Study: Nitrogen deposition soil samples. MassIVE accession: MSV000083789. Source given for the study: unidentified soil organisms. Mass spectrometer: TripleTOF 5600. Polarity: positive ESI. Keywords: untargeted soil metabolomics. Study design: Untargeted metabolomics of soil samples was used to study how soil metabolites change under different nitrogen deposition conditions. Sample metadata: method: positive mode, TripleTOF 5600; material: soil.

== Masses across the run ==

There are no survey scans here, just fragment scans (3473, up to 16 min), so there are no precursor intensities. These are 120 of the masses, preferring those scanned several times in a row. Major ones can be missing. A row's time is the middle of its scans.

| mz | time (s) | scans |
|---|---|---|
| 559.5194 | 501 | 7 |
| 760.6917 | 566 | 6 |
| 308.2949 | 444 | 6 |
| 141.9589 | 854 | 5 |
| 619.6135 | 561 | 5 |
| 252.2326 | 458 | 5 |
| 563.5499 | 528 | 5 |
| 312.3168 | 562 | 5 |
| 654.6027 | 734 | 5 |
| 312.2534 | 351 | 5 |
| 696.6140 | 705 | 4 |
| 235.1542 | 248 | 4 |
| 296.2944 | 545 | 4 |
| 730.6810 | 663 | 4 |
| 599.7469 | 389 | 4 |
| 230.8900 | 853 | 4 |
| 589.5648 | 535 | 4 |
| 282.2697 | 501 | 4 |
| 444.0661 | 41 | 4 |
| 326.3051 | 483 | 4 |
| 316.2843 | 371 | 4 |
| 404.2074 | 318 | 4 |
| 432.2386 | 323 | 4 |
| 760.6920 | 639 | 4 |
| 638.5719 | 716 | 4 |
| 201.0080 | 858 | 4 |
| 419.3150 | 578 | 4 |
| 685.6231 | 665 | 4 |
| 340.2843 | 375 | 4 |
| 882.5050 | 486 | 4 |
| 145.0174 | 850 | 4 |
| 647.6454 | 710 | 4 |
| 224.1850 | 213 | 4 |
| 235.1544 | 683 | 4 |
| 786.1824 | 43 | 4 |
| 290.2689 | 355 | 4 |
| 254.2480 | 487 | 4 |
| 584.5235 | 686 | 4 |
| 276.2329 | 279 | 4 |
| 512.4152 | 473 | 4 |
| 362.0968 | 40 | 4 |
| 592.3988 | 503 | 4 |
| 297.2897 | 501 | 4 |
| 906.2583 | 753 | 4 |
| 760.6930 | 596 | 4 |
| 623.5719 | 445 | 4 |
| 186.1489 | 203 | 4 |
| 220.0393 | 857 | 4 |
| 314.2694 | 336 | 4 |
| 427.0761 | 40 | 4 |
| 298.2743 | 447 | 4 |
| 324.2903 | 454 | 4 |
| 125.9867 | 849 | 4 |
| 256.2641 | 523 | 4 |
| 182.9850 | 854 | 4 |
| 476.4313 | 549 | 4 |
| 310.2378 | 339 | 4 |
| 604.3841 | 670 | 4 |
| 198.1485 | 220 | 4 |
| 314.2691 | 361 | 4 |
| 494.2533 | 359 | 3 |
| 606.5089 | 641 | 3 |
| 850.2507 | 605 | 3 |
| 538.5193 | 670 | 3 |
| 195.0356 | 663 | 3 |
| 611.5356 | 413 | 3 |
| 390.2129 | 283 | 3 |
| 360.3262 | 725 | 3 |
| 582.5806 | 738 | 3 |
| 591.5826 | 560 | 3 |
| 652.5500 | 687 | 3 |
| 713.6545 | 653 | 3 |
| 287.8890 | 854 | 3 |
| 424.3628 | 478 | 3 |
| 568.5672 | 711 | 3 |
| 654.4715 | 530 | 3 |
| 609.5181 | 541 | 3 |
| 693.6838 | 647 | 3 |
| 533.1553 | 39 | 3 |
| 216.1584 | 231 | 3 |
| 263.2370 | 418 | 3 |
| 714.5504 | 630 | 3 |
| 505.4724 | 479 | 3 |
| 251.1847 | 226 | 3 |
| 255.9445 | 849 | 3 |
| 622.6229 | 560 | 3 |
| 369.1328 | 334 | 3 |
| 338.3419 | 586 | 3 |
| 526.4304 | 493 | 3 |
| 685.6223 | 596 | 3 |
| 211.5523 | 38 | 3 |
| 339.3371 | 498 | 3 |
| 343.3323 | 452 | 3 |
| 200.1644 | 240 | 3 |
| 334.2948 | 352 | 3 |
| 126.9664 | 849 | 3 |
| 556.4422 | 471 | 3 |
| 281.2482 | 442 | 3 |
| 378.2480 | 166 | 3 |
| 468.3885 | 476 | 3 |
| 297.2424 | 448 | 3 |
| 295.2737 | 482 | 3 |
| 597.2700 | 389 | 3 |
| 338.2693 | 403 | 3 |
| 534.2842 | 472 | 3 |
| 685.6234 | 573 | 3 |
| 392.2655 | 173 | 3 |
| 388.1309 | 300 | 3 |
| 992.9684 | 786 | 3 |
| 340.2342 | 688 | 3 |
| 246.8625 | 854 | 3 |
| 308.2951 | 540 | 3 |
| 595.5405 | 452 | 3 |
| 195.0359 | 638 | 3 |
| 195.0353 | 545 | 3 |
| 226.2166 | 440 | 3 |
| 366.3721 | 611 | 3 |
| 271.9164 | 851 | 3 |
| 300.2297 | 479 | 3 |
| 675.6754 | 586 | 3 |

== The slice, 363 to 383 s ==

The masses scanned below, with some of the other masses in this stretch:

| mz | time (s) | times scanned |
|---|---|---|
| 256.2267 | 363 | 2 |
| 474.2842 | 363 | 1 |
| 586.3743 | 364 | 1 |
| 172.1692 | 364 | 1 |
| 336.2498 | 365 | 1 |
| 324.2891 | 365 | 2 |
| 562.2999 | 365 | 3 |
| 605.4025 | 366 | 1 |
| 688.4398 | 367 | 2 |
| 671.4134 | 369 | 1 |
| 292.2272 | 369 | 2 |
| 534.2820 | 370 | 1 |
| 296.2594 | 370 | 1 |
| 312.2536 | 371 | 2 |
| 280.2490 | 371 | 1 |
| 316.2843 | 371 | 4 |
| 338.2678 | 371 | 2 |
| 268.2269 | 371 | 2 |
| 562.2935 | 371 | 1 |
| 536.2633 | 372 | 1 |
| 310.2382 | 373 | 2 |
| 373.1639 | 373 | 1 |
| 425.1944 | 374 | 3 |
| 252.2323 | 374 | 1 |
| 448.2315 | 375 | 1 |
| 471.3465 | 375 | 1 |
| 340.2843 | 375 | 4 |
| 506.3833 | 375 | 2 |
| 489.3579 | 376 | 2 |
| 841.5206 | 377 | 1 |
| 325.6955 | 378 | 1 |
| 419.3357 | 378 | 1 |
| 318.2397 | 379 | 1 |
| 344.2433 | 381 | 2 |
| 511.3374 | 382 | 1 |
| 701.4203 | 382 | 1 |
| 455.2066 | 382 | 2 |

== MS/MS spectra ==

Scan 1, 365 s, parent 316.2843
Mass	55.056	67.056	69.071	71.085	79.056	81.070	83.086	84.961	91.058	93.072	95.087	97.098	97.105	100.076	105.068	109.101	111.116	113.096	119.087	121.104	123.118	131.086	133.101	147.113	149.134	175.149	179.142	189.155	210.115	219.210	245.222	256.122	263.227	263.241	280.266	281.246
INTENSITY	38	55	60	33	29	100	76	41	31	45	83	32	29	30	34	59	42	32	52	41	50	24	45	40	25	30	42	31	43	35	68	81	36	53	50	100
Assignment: The ion is C18H38NO3+.

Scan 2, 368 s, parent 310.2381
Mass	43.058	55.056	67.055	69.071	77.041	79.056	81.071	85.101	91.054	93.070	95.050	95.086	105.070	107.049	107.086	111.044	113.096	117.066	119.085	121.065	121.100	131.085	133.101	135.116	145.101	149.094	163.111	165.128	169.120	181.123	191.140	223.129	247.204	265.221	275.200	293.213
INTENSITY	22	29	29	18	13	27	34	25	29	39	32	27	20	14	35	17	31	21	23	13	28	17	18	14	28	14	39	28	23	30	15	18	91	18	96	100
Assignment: The ion is C18H32NO3+.
Peaks:
m/z 67.055 C5H7+
m/z 81.071 C6H9+
m/z 85.101 C6H13+
m/z 91.054 C7H7+
m/z 93.070 C7H9+
m/z 95.050 C6H7O+
m/z 95.086 C7H11+
m/z 105.070 C8H9+
m/z 107.049 C7H7O+
m/z 107.086 C8H11+
m/z 111.044 C6H7O2+
m/z 113.096 C7H13O+
m/z 119.085 C9H11+
m/z 121.065 C8H9O+
m/z 121.100 C9H13+
m/z 131.085 C10H11+
m/z 133.101 C10H13+
m/z 135.116 C10H15+
m/z 145.101 C11H13+
m/z 163.111 C11H15O+
m/z 165.128 C11H17O+
m/z 181.123 C11H17O2+
m/z 247.204 C17H27O+ (CH5NO2 lost)
m/z 275.200 C18H27O2+ (H2O + NH3 lost)
m/z 293.213 C18H29O3+ (NH3 lost)

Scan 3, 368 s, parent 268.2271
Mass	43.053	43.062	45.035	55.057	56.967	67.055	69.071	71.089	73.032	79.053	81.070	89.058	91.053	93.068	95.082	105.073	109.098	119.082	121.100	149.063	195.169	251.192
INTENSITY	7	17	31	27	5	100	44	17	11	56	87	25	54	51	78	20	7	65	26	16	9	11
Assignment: The ion is C16H30NO2+. This scan alone may not settle the call. Some main peaks are unassigned, so the spectrum may be mixed.

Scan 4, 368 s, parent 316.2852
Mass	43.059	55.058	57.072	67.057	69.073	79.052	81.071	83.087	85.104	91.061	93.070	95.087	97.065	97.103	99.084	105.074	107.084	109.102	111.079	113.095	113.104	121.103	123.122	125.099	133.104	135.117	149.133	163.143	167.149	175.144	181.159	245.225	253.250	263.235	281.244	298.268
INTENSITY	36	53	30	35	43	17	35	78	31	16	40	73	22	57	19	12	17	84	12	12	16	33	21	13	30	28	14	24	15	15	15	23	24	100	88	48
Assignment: Ion C18H38NO3+, likely [M+NH4]+ of C18H34O3; structure open. Some main peaks are unassigned, so the spectrum may be mixed.

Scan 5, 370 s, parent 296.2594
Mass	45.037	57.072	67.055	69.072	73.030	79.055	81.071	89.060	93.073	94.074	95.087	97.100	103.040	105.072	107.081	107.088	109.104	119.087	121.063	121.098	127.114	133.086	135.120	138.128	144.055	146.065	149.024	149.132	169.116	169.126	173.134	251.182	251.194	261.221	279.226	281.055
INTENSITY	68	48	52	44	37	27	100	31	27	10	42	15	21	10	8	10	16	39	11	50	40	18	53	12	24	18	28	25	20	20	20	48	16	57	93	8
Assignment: Tentative composition C18H34NO2+. Some main peaks are unassigned, so the spectrum may be mixed.

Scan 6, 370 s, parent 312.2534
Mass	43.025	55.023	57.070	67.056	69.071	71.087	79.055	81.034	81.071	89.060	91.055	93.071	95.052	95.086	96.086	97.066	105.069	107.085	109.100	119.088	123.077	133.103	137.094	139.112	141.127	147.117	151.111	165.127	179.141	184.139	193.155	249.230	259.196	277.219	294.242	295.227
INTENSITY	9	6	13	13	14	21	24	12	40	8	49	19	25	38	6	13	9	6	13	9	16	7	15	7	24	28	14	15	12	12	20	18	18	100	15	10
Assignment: The ion is C18H34NO3+. This scan alone may not settle the call.

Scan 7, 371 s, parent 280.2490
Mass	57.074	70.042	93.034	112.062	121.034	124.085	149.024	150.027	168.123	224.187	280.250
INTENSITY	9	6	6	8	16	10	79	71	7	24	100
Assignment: Tentative composition C15H30N5+. Some main peaks are unassigned, so the spectrum may be mixed.

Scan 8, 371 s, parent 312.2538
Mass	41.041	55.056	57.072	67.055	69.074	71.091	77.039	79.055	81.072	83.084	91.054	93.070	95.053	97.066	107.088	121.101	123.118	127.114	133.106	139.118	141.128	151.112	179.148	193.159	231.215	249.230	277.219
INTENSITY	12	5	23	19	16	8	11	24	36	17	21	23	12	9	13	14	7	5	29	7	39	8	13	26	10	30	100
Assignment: The ion is C18H34NO3+. This scan alone may not settle the call.

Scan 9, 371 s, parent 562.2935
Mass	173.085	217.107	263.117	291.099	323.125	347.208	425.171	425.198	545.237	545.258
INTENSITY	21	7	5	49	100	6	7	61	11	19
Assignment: Formula candidates: C30H45NO7P+ 0.19.

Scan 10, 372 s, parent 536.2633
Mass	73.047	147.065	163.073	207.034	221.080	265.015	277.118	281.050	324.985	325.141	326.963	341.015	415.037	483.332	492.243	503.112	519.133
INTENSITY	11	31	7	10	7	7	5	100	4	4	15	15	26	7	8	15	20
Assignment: Likely siloxane background ion.

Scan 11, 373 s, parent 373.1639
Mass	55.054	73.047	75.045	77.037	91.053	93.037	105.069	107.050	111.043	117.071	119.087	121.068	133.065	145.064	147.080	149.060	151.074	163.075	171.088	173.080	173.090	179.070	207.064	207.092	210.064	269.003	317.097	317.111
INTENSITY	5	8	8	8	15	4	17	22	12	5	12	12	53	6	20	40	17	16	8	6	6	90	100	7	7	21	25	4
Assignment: Ion C21H25O6+, likely [M+H]+ of C21H24O6; structure open.
Structure candidates for C21H24O6 [M+H]+, most likely first:
Licoriphenone, COc1cc(O)c(CC(=O)c2ccc(O)cc2O)c(OC)c1CC=C(C)C (0.16)
something else (0.84)
Peaks:
m/z 55.054 C4H7+
m/z 75.045 C3H7O2+
m/z 105.069 C8H9+
m/z 107.050 C7H7O+
m/z 117.071 C9H9+
m/z 133.065 C9H9O+
m/z 145.064 C10H9O+
m/z 147.080 C10H11O+
m/z 149.060 C9H9O2+
m/z 151.074 C9H11O2+
m/z 163.075 C10H11O2+
m/z 179.070 C10H11O3+
m/z 207.064 C11H11O4+

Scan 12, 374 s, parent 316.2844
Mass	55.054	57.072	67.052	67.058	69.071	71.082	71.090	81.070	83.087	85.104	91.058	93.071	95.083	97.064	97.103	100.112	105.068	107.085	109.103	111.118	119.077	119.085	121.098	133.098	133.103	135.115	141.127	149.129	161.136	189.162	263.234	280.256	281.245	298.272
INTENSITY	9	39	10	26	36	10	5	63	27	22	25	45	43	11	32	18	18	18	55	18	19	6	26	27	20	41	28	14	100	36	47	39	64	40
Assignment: Tentative composition C18H38NO3+. This scan alone may not settle the call.

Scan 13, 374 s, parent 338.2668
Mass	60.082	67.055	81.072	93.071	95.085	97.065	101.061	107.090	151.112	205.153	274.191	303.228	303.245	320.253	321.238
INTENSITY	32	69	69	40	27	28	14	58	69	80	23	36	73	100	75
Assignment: The ion is C20H36NO3+. This scan alone may not settle the call.

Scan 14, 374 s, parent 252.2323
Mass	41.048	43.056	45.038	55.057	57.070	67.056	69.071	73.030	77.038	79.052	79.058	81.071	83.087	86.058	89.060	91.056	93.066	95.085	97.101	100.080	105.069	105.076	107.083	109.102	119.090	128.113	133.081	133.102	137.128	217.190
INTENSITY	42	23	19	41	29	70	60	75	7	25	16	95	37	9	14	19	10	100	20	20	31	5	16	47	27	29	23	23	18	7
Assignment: The ion is C16H30NO+. This ion alone may not settle the call. Some main peaks are unassigned, so the spectrum may be mixed.

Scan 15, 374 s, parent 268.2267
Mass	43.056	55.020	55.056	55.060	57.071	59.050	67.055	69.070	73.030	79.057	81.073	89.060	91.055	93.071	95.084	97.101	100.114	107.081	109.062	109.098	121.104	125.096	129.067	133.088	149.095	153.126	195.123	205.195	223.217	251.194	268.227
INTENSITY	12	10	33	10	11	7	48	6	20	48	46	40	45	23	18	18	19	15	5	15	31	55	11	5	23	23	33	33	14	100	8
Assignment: The ion is C16H30NO2+. This scan alone may not settle the call. Some main peaks are unassigned, so the spectrum may be mixed.

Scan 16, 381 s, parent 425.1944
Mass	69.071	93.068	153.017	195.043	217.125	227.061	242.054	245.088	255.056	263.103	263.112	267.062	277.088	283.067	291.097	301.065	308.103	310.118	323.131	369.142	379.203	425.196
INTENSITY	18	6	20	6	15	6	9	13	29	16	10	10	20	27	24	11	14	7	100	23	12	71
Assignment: Tentative composition C25H29O6+. This scan alone may not settle the call.

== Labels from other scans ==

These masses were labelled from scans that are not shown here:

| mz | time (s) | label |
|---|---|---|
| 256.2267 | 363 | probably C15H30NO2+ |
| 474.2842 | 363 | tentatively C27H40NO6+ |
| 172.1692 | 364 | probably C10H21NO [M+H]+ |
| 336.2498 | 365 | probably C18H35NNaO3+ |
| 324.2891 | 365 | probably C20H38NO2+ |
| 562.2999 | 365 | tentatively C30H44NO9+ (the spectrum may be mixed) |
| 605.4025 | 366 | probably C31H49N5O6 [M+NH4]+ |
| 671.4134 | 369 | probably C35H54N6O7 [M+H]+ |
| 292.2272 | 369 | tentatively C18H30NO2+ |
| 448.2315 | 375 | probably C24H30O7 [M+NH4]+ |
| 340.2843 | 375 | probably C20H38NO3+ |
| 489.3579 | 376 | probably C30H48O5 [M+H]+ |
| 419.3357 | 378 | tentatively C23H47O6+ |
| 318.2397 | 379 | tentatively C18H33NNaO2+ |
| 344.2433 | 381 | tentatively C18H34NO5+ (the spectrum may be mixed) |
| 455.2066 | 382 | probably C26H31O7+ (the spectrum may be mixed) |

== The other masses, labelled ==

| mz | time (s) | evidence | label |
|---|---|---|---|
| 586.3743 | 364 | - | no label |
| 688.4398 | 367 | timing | probably [M+NH4]+ of the molecule that gives 671.4134 (C35H54N6O7) |
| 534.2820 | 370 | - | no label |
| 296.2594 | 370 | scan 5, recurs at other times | tentatively C18H34NO2+ (the spectrum may be mixed) (perhaps background, or a peak's tail) |
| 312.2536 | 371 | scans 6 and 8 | probably C18H34NO3+ |
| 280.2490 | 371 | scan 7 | tentatively C15H30N5+ (the spectrum may be mixed) |
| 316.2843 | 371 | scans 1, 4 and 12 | probably C18H34O3 [M+NH4]+ (the spectrum may be mixed) |
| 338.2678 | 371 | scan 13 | probably C20H36NO3+ |
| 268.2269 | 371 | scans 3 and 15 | probably C16H30NO2+ (the spectrum may be mixed) |
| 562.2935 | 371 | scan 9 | no label |
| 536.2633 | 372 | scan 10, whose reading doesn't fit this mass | no label |
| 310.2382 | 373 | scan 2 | C18H32NO3+ |
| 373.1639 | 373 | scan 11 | probably C21H24O6 [M+H]+ |
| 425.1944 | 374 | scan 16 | tentatively C25H29O6+ |
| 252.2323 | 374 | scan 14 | probably C16H30NO+ (the spectrum may be mixed) |
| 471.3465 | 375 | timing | probably [M+H-H2O]+ of the molecule that gives 489.3579 (C30H48O5) |
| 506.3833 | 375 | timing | probably [M+NH4]+ of the molecule that gives 489.3579 (C30H48O5) |
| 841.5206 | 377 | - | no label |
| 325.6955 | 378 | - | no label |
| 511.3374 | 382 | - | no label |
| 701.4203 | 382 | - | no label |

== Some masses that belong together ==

- At 369 s, 2 masses probably come from one molecule, C35H54N6O7: 671.4134 [M+H]+ and 688.4398 [M+NH4]+.
- At 376 s, 3 masses probably come from one molecule, C30H48O5: 489.3579 [M+H]+, 506.3833 [M+NH4]+ and 471.3465 [M+H-H2O]+.